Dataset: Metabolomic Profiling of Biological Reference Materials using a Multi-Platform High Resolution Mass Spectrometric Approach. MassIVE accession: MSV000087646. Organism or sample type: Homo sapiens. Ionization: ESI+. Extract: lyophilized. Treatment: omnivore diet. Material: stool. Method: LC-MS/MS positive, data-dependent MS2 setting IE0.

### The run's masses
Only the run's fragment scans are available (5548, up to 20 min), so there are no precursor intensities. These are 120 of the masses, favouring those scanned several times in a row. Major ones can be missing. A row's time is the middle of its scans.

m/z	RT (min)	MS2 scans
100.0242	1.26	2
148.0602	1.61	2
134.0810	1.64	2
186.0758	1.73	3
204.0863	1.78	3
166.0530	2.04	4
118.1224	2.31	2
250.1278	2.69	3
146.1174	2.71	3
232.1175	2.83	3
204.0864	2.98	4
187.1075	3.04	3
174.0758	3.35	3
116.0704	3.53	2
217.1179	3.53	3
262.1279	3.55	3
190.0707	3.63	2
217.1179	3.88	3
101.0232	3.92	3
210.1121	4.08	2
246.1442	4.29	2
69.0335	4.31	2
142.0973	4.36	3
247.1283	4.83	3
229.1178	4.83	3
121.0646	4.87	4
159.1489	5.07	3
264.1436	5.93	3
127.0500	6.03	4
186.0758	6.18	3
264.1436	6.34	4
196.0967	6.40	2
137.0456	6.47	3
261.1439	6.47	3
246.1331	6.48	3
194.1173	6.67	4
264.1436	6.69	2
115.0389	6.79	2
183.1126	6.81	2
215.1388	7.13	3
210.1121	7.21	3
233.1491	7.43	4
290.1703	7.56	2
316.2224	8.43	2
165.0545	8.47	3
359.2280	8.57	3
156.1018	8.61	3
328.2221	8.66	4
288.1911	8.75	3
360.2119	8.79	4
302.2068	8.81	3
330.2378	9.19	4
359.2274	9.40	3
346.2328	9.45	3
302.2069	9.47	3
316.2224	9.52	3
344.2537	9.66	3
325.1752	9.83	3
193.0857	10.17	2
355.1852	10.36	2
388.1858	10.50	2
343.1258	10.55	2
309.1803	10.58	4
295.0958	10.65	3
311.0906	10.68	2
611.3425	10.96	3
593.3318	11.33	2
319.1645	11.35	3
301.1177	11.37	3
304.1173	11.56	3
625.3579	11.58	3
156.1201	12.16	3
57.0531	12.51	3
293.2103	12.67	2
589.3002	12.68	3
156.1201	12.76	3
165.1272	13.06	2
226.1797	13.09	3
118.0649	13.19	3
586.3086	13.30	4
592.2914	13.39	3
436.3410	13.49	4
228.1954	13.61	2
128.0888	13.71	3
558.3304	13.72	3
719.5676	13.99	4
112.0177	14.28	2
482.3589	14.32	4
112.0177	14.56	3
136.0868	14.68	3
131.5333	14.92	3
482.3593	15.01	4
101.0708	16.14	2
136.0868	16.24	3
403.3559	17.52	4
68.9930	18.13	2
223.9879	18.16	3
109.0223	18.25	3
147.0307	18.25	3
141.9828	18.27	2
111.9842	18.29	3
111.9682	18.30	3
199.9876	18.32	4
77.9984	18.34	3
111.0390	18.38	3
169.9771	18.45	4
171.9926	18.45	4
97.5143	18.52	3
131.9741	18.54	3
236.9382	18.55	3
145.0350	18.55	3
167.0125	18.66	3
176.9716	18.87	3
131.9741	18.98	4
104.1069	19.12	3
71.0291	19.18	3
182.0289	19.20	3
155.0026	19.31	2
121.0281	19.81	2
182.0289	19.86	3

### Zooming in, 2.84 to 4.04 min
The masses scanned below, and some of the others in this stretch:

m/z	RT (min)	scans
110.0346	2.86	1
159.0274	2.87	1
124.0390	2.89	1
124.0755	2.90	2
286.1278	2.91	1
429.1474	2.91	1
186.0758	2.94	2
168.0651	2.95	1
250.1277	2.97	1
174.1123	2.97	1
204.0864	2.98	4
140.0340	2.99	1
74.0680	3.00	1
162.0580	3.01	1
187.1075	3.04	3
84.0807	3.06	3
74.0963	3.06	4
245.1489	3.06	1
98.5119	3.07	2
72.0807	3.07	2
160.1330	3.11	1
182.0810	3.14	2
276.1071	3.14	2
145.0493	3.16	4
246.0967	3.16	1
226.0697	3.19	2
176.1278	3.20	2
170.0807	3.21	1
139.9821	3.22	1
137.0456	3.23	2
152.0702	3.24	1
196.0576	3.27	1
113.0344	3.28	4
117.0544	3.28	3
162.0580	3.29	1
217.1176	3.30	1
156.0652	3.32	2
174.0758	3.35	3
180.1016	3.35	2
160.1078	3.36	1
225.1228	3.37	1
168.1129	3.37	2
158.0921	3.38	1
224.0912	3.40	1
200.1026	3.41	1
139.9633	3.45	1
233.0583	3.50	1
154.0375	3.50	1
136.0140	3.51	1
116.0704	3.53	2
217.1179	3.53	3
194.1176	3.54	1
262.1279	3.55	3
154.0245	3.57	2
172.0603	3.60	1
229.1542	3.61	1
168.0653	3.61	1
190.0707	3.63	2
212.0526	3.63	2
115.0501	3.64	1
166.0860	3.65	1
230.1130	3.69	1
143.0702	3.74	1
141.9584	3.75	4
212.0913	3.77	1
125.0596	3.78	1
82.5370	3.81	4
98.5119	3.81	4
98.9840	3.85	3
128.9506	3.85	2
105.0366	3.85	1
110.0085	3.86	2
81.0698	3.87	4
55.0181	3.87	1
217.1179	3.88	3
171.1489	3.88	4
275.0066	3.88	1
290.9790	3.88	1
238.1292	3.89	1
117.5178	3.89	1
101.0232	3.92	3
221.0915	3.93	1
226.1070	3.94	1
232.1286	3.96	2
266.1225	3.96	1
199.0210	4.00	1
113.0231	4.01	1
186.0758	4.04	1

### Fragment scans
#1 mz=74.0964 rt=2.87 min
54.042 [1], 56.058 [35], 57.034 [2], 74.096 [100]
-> Ion formula C4H12N+; adduct and structure open.

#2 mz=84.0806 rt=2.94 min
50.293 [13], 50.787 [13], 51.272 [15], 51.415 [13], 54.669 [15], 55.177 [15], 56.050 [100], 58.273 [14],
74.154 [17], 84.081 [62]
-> Ion formula C5H10N+; adduct and structure open. This scan alone may not settle the call.

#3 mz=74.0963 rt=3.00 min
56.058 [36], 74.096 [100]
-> Ion formula C4H12N+; adduct and structure open.

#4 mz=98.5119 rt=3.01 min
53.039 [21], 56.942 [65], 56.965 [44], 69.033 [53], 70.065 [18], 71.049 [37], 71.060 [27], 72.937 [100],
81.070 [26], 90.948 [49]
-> Not annotated.

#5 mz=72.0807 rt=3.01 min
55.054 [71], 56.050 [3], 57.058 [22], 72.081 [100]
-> Ion formula C4H10N+; adduct and structure open. Confidence 1.00.
Fragment ions: m/z 55.054 C4H7+ (loss of NH3) | m/z 56.050 C3H6N+ (loss of CH4) | m/z 72.081 precursor

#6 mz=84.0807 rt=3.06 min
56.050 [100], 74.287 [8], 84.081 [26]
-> Ion C5H10N+, likely [M+H]+ of C5H9N; structure open. This scan alone may not settle the call. Confidence 0.89.
Candidates for C5H9N [M+H]+, with the chance of each: Pentanenitrile, CCCCC#N 0.31 | 2-Methylbutyronitrile, CCC(C)C#N 0.05 | 1-methyl-1-azaspiro[2.2]pentane, CN1CC12CC2 0.03 | not listed 0.61
Fragment ions: m/z 56.050 C3H6N+ (loss of C2H4) | m/z 84.081 precursor

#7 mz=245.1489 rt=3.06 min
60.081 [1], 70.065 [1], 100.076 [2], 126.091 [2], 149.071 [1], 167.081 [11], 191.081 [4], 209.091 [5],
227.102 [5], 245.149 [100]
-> Tentative composition C11H21N2O4+. Another ion of the same compound would help confirm this. Confidence 0.70.
Fragment ions: m/z 60.081 C3H10N+ | m/z 70.065 C4H8N+ | m/z 100.076 C5H10NO+ | m/z 126.091 C7H12NO+ | m/z 149.071 C8H9N2O+ | m/z 167.081 C8H11N2O2+ | m/z 245.149 precursor

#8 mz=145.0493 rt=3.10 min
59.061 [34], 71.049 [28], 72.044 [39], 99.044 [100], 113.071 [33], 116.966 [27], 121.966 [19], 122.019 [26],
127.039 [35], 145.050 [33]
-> Ion formula C6H9O4+; adduct and structure open.

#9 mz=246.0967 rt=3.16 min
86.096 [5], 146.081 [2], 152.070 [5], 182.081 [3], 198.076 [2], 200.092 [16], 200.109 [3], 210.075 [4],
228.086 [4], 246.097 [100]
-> Ion C10H16NO6+, likely [M+H]+ of C10H15NO6; structure open. Confidence 0.73. Likely class: Carboxylic acids and derivatives.
Candidates for C10H15NO6 [M+H]+, with the chance of each: O=C(O)CCC(C(=O)O)N1CCCC1C(=O)O 0.08 | Mycosporine glycine, COC1=C(NCC(=O)O)CC(O)(CO)CC1=O 0.04 | not listed 0.88
Fragment ions: m/z 86.096 C5H12N+ | m/z 146.081 C6H12NO3+ | m/z 152.070 C8H10NO2+ (loss of C2H6O4) | m/z 182.081 C9H12NO3+ (loss of CH2O2 + H2O) | m/z 198.076 C9H12NO4+ (loss of CH4O2) | m/z 200.092 C9H14NO4+ (loss of CH2O2) | m/z 210.075 C10H12NO4+ (loss of 2 H2O) | m/z 228.086 C10H14NO5+ (loss of H2O) | m/z 246.097 precursor

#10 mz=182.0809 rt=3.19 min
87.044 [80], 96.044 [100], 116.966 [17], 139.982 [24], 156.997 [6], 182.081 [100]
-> Ion formula C9H12NO3+; adduct and structure open. Confidence 0.98.
Candidates for C9H11NO3 [M+H]+, with the chance of each: 4-(4-oxo-1-pyridinyl)butanoic acid, O=C(O)CCCn1ccc(=O)cc1 0.37 | O=C([O-])CCC[n+]1cccc(O)c1 (in silico) 0.03 | not listed 0.60
Fragment ions: m/z 87.044 C4H7O2+ (loss of C5H5NO) | m/z 96.044 C5H6NO+ (loss of C4H6O2) | m/z 182.081 precursor

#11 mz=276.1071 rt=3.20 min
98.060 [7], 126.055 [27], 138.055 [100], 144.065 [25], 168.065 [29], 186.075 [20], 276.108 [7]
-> [M+H-H2O]+ of C11H19NO8; best candidate, uncertain: N-Acetylmuramic Acid, CC(=O)NC1C(O)OC(CO)C(O)C1OC(C)C(=O)O. Confidence 0.67.
Candidates, with the chance of each: N-Acetylmuramic Acid, CC(=O)NC1C(O)OC(CO)C(O)C1OC(C)C(=O)O as [M+H-H2O]+ 0.67 | CC(O)=NC1C2OCC(O2)C(O)C1OC(C)C(=O)O as [M+H]+ 0.13 | not listed 0.20
Fragment ions: m/z 98.060 C5H8NO+ | m/z 126.055 C6H8NO2+ | m/z 138.055 C7H8NO2+ | m/z 144.065 C6H10NO3+ | m/z 168.065 C8H10NO3+ | m/z 186.075 C8H12NO4+ (loss of C3H6O3) | m/z 276.108 precursor

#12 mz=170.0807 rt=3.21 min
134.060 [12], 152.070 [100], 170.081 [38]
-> [M+H]+ of C8H11NO3; best candidate, uncertain: pyridoxine, Cc1ncc(CO)c(CO)c1O. Confidence 0.51.
Candidates for C8H11NO3 [M+H]+, with the chance of each: pyridoxine, Cc1ncc(CO)c(CO)c1O 0.51 | not listed 0.49
Fragment ions: m/z 134.060 C8H8NO+ (loss of 2 H2O) | m/z 152.070 C8H10NO2+ (loss of H2O) | m/z 170.081 precursor

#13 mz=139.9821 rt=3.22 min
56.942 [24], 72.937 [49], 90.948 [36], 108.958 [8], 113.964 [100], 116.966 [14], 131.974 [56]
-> Reads as inorganic or metal-containing ion. Confidence 0.80.

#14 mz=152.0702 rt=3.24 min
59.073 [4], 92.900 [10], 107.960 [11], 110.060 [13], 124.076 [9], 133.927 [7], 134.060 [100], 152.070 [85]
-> Appears at about the same time as scan 12, and together they fit one molecule, C8H11NO3, as [M+H]+ there and [M+H-H2O]+ here. The ion is then C8H10NO2+.
Fragment ions: m/z 110.060 C6H8NO+ (loss of C2H2O) | m/z 124.076 C7H10NO+ (loss of CO) | m/z 134.060 C8H8NO+ (loss of H2O) | m/z 152.070 precursor

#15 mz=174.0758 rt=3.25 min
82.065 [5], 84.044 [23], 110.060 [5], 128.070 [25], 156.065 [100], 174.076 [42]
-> Ion C7H12NO4+, likely [M+H]+ of C7H11NO4; structure open. Confidence 0.71.
Candidates for C7H11NO4 [M+H]+, with the chance of each: 1-(2-hydroxyethyl)-5-oxopyrrolidine-2-carboxylic acid, O=C(O)C1CCC(=O)N1CCO 0.17 | 4-amino-5,6-dioxoheptanoic acid, CC(=O)C(=O)C(N)CCC(=O)O 0.04 | CC(=O)C(=O)NCCCC(=O)O (in silico) 0.03 | not listed 0.76
Fragment ions: m/z 82.065 C5H8N+ (loss of C2H4O4) | m/z 84.044 C4H6NO+ (loss of C3H6O3) | m/z 110.060 C6H8NO+ (loss of CH2O2 + H2O) | m/z 128.070 C6H10NO2+ (loss of CH2O2) | m/z 156.065 C7H10NO3+ (loss of H2O) | m/z 174.076 precursor

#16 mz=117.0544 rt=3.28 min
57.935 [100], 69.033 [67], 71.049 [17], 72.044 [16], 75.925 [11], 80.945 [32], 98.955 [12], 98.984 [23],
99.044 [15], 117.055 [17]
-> Ion C5H9O3+, likely [M+H]+ of C5H8O3; structure open.

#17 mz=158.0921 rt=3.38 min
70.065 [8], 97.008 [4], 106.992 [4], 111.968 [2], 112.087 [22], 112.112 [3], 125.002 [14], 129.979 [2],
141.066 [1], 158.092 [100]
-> Ion C6H12N3O2+, likely [M+H]+ of C6H11N3O2; structure open. Confidence 0.94. Likely class: Carboxylic acids and derivatives.
Candidates for C6H11N3O2 [M+H]+, with the chance of each: NC1=NCCCC(C(=O)O)N1 0.24 | not listed 0.76
Fragment ions: m/z 70.065 C4H8N+ (loss of C2H4N2O2) | m/z 112.087 C5H10N3+ (loss of CH2O2) | m/z 141.066 C6H9N2O2+ (loss of NH3) | m/z 158.092 precursor

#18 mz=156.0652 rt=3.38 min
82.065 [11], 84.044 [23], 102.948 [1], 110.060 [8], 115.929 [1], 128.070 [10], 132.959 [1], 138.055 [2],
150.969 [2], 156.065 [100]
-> Comes out with scan 15, and together they fit one molecule, C7H11NO4, as [M+H]+ there and [M+H-H2O]+ here. So this ion is probably C7H10NO3+.
Fragment ions: m/z 82.065 C5H8N+ (loss of C2H2O3) | m/z 84.044 C4H6NO+ (loss of C3H4O2) | m/z 110.060 C6H8NO+ (loss of CH2O2) | m/z 128.070 C6H10NO2+ (loss of CO) | m/z 138.055 C7H8NO2+ (loss of H2O) | m/z 156.065 precursor

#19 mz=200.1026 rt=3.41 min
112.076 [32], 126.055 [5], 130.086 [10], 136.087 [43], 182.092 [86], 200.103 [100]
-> Ion C8H14N3O3+, likely [M+H]+ of C8H13N3O3; structure open. Confidence 0.71.
Fragment ions: m/z 112.076 C6H10NO+ (loss of C2H4N2O2) | m/z 126.055 C6H8NO2+ (loss of C2H6N2O) | m/z 130.086 C6H12NO2+ (loss of C2H2N2O) | m/z 136.087 C7H10N3+ (loss of CH2O2 + H2O) | m/z 182.092 C8H12N3O2+ (loss of H2O) | m/z 200.103 precursor

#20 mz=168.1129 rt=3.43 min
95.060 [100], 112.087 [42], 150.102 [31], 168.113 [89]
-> [M+H]+ of C8H13N3O; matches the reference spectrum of CCC(=O)NCCc1c[nH]cn1.
Fragment ions: m/z 95.060 C5H7N2+ (loss of C3H7NO) | m/z 112.087 C5H10N3+ (loss of C3H4O) | m/z 150.102 C8H12N3+ (loss of H2O) | m/z 168.113 precursor

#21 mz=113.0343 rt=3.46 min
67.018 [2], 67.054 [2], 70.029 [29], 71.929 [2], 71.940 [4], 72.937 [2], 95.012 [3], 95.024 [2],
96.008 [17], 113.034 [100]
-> Ion C4H5N2O2+, likely [M+H]+ of C4H4N2O2; structure open. Confidence 0.97.
Candidates for C4H4N2O2 [M+H]+, with the chance of each: Uracil, O=c1cc[nH]c(=O)[nH]1 0.49 | not listed 0.51
Fragment ions: m/z 70.029 C3H4NO+ (loss of HNCO) | m/z 95.024 C4H3N2O+ (loss of H2O) | m/z 96.008 C4H2NO2+ (loss of NH3) | m/z 113.034 precursor

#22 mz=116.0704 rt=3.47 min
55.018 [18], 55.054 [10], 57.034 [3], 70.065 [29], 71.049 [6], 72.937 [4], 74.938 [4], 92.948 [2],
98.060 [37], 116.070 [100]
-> Level 3: related to the [M+H]+ ion of 5-aminolevulinic acid, NCC(=O)CCC(=O)O, with -O (-15.9949 Da). So [M+H]+ of C5H9NO2. The scaffold is a hypothesis.
Fragment ions: m/z 55.018 C3H3O+ (loss of C2H7NO) | m/z 55.054 C4H7+ (loss of CH3NO2) | m/z 57.034 C3H5O+ (loss of C2H5NO) | m/z 70.065 C4H8N+ (loss of CH2O2) | m/z 71.049 C4H7O+ (loss of CH3NO) | m/z 98.060 C5H8NO+ (loss of H2O) | m/z 116.070 precursor

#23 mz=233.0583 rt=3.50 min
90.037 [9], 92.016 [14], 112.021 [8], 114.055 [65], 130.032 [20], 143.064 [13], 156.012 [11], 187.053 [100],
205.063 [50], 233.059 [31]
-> Ion formula C8H13N2O4S+; adduct and structure open. Confidence 0.98. Likely class: Carboxylic acids and derivatives.
Fragment ions: m/z 90.037 C3H8NS+ | m/z 92.016 C2H6NOS+ | m/z 112.021 C5H6NS+ | m/z 114.055 C5H8NO2+ | m/z 130.032 C5H8NOS+ | m/z 143.064 C6H11N2S+ (loss of C2H2O4) | m/z 156.012 C6H6NO2S+ (loss of C2H7NO2) | m/z 187.053 C7H11N2O2S+ (loss of CH2O2) | m/z 205.063 C7H13N2O3S+ (loss of CO) | m/z 233.059 precursor

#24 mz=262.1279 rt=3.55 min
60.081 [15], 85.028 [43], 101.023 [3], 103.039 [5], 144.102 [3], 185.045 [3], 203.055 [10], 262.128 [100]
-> Lipid CAR 4:1;O2 (C11H19NO6, [M+H]+), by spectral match. The places of the oxygens and of any double bond are not determined.
Fragment ions: m/z 60.081 C3H10N+ | m/z 85.028 C4H5O2+ | m/z 101.023 C4H5O3+ | m/z 103.039 C4H7O3+ | m/z 144.102 C7H14NO2+ | m/z 185.045 C8H9O5+ | m/z 203.055 C8H11O6+ (loss of C3H9N) | m/z 262.128 precursor

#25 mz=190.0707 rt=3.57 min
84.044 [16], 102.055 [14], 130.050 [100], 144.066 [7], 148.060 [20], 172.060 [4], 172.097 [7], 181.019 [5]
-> C7H11NO5, seen as [M+H]+. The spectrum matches N-acetyl-dl-glutamic acid, CC(O)=NC(CCC(=O)O)C(=O)O (MSI level 2).
Fragment ions: m/z 84.044 C4H6NO+ | m/z 102.055 C4H8NO2+ (loss of C3H4O3) | m/z 130.050 C5H8NO3+ (loss of C2H4O2) | m/z 144.066 C6H10NO3+ (loss of CH2O2) | m/z 148.060 C5H10NO4+ (loss of C2H2O) | m/z 172.060 C7H10NO4+ (loss of H2O)

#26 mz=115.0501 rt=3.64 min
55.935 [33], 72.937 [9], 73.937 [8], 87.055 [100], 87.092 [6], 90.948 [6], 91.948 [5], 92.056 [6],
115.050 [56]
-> Ion C4H7N2O2+, likely [M+H]+ of C4H6N2O2; structure open. Confidence 0.97.
Candidates for C4H6N2O2 [M+H]+, with the chance of each: 2,5-Diketopiperazine, OC1=NCC(O)=NC1 0.07 | Dioxy-creatinine, CN1CC(O)=NC1=O 0.07 | not listed 0.86
Fragment ions: m/z 87.055 C3H7N2O+ (loss of CO) | m/z 115.050 precursor

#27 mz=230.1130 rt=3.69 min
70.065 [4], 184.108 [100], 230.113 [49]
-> Ion C9H16N3O4+, likely [M+H]+ of C9H15N3O4; structure open. Confidence 0.90. Likely class: Carboxylic acids and derivatives.
Fragment ions: m/z 70.065 C4H8N+ | m/z 184.108 C8H14N3O2+ (loss of CH2O2) | m/z 230.113 precursor

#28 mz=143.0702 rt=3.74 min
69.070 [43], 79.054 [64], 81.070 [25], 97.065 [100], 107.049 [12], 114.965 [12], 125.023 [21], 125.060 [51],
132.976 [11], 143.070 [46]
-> Ion formula C7H11O3+; adduct and structure open. Confidence 1.00.
Fragment ions: m/z 69.070 C5H9+ (loss of C2H2O3) | m/z 79.054 C6H7+ (loss of CH2O2 + H2O) | m/z 81.070 C6H9+ (loss of CH2O3) | m/z 97.065 C6H9O+ (loss of CH2O2) | m/z 107.049 C7H7O+ (loss of 2 H2O) | m/z 125.060 C7H9O2+ (loss of H2O) | m/z 143.070 precursor

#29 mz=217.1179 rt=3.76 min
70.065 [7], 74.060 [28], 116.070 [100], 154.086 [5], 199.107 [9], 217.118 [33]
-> Level 3: C9H16N2O4 | [M+H]+ | H-thr-pro-oh or isomer | CC(O)C(N)C(=O)N1CCCC1C(=O)O.
Fragment ions: m/z 70.065 C4H8N+ | m/z 74.060 C3H8NO+ | m/z 116.070 C5H10NO2+ | m/z 154.086 C8H12NO2+ (loss of CH5NO2) | m/z 199.107 C9H15N2O3+ (loss of H2O) | m/z 217.118 precursor

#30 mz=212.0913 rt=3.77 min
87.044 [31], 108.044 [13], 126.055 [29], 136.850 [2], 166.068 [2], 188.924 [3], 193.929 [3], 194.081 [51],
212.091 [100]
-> Ion formula C10H14NO4+; adduct and structure open. Confidence 0.99.
Candidates for C10H13NO4 [M+H]+, with the chance of each: 4-[2-formyl-5-(hydroxymethyl)pyrrol-1-yl]butanoic acid, O=Cc1ccc(CO)n1CCCC(=O)O 0.15 | 4-[5-hydroxy-2-(hydroxymethyl)pyridin-1-ium-1-yl]butanoate, O=C([O-])CCC[n+]1cc(O)ccc1CO 0.08 | 4-(3-hydroxy-2-methyl-4-oxo-1-pyridinyl)butanoic acid, Cc1c(O)c(=O)ccn1CCCC(=O)O 0.03 | not listed 0.74
Fragment ions: m/z 87.044 C4H7O2+ | m/z 108.044 C6H6NO+ | m/z 126.055 C6H8NO2+ (loss of C4H6O2) | m/z 194.081 C10H12NO3+ (loss of H2O) | m/z 212.091 precursor

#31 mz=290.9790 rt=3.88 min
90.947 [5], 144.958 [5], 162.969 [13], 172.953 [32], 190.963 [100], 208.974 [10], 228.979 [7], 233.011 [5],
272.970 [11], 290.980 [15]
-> Reads as inorganic or metal-containing ion. Confidence 0.80.

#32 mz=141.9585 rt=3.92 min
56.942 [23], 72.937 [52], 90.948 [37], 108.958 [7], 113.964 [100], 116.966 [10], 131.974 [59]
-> Reads as inorganic or metal-containing ion. Confidence 0.80.

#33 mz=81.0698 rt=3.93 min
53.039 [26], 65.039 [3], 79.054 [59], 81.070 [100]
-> Ion formula C6H9+; adduct and structure open.

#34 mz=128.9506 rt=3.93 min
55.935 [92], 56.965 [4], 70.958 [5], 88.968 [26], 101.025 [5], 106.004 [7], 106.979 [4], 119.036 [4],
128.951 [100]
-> Reads as inorganic or metal-containing ion. Confidence 0.80.

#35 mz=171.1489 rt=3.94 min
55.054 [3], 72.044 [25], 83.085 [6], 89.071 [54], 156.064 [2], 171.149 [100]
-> Ion C9H19N2O+, likely [M+H]+ of C9H18N2O; structure open. Confidence 0.89.
Candidates for C9H18N2O [M+H]+, with the chance of each: 3-Cyclohexyl-1,1-dimethylurea, CN(C)C(=O)NC1CCCCC1 0.28 | not listed 0.72
Fragment ions: m/z 55.054 C4H7+ | m/z 72.044 C3H6NO+ (loss of C6H13N) | m/z 83.085 C6H11+ (loss of C3H8N2O) | m/z 89.071 C3H9N2O+ (loss of C6H10) | m/z 171.149 precursor

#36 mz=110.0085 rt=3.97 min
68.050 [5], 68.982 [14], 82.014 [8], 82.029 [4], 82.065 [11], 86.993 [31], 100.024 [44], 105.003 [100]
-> Likely magnesium adduct ion: MgC3H4NO2+. Confidence 0.96.

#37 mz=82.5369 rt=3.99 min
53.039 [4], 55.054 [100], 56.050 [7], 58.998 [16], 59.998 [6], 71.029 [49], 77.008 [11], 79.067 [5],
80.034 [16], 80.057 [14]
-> Not annotated.

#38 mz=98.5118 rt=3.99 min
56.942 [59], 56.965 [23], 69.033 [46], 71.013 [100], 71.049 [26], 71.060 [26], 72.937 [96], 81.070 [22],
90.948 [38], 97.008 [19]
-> Not annotated.

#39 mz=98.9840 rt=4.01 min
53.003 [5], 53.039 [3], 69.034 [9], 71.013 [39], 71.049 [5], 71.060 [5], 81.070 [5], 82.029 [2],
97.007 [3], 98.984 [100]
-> Not annotated.

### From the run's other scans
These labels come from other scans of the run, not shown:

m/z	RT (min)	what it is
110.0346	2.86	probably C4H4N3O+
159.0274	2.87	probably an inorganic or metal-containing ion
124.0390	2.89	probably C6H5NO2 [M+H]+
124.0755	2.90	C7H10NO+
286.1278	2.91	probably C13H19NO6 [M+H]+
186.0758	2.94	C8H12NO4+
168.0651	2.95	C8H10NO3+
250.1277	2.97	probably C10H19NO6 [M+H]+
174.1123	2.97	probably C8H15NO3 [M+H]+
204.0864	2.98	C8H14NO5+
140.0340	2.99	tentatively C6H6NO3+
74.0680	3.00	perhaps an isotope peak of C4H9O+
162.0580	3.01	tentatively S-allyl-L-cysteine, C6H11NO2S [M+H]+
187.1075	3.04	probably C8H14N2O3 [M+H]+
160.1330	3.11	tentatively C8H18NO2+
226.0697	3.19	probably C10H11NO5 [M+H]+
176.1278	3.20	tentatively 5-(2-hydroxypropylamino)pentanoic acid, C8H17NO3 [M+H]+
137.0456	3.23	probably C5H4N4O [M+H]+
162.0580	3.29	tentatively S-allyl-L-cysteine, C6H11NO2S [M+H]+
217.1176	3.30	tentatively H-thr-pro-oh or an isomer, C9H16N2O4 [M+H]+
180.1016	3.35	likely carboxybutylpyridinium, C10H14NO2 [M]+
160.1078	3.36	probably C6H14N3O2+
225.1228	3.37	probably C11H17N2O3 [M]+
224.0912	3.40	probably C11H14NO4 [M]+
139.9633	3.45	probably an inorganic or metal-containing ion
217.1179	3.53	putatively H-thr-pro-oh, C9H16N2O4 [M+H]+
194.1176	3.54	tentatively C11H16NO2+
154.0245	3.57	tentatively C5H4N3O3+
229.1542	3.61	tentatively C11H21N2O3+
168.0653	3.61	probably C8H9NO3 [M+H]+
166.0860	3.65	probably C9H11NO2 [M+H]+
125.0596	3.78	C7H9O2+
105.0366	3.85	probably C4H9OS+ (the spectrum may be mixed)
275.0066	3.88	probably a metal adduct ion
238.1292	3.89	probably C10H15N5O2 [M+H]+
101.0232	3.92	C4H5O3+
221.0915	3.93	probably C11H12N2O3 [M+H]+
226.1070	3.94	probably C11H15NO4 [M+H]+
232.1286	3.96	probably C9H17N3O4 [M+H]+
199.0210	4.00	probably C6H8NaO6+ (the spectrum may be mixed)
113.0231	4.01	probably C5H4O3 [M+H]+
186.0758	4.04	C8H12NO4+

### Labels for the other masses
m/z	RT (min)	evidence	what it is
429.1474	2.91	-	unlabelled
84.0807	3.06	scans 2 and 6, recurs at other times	probably C5H9N [M+H]+ (perhaps background, or a peak's tail)
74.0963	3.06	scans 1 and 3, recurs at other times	probably C4H12N+ (perhaps background, or a peak's tail)
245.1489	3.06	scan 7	tentatively C11H21N2O4+
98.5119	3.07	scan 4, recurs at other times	unlabelled (perhaps background, or a peak's tail)
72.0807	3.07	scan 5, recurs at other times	C4H10N+ (perhaps background, or a peak's tail)
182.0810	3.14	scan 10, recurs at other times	C9H12NO3+ (perhaps background, or a peak's tail)
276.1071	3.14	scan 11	tentatively N-Acetylmuramic Acid, C11H19NO8 [M+H-H2O]+
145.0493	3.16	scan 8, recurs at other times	probably C6H9O4+ (perhaps background, or a peak's tail)
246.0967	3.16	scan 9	probably C10H15NO6 [M+H]+
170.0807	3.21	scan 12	tentatively pyridoxine, C8H11NO3 [M+H]+
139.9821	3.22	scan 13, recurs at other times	probably an inorganic or metal-containing ion (perhaps background, or a peak's tail)
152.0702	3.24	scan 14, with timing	probably [M+H-H2O]+ of the molecule that gives 170.0807 (tentatively pyridoxine)
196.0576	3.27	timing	probably [M+Na]+ of the molecule that gives 174.0758 (C7H11NO4)
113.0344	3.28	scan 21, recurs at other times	probably C4H4N2O2 [M+H]+ (perhaps background, or a peak's tail)
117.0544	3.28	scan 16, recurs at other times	probably C5H8O3 [M+H]+ (perhaps background, or a peak's tail)
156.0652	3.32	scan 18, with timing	probably [M+H-H2O]+ of the molecule that gives 174.0758 (C7H11NO4)
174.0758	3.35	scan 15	probably C7H11NO4 [M+H]+
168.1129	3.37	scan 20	putatively CCC(=O)NCCc1c[nH]cn1, C8H13N3O [M+H]+
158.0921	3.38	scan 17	probably C6H11N3O2 [M+H]+
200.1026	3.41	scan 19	probably C8H13N3O3 [M+H]+
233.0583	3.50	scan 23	C8H13N2O4S+
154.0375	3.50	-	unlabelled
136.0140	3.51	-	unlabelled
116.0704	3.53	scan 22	probably C5H9NO2 [M+H]+
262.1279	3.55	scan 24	putatively CAR 4:1;O2, C11H19NO6 [M+H]+
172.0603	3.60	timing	probably [M+H-H2O]+ of the molecule that gives 190.0707 (putatively N-acetyl-dl-glutamic acid)
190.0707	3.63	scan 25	putatively N-acetyl-dl-glutamic acid, C7H11NO5 [M+H]+
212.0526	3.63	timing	probably [M+Na]+ of the molecule that gives 190.0707 (putatively N-acetyl-dl-glutamic acid)
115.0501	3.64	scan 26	probably C4H6N2O2 [M+H]+
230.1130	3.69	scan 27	probably C9H15N3O4 [M+H]+
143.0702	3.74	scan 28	C7H11O3+
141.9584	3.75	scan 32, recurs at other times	probably an inorganic or metal-containing ion (perhaps background, or a peak's tail)
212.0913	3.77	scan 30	C10H14NO4+
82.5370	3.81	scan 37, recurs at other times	unlabelled (perhaps background, or a peak's tail)
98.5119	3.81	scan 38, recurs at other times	unlabelled (perhaps background, or a peak's tail)
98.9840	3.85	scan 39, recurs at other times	unlabelled (perhaps background, or a peak's tail)
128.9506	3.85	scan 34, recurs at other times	probably an inorganic or metal-containing ion (perhaps background, or a peak's tail)
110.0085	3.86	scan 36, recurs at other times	probably a magnesium adduct ion (perhaps background, or a peak's tail)
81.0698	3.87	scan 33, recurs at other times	probably C6H9+ (perhaps background, or a peak's tail)
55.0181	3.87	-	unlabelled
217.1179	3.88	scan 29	tentatively H-thr-pro-oh or an isomer, C9H16N2O4 [M+H]+
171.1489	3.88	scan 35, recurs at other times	probably C9H18N2O [M+H]+ (perhaps background, or a peak's tail)
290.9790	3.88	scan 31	probably an inorganic or metal-containing ion
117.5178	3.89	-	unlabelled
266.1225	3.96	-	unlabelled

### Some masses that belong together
- At 3.21 min, 2 masses probably come from one molecule, tentatively pyridoxine (C8H11NO3): 170.0807 [M+H]+ and 152.0702 [M+H-H2O]+.
- At 3.35 min, 3 masses probably come from one molecule, C7H11NO4: 174.0758 [M+H]+, 196.0576 [M+Na]+ and 156.0652 [M+H-H2O]+.
- At 3.63 min, 3 masses probably come from one molecule, putatively N-acetyl-dl-glutamic acid (C7H11NO5): 190.0707 [M+H]+, 212.0526 [M+Na]+ and 172.0603 [M+H-H2O]+.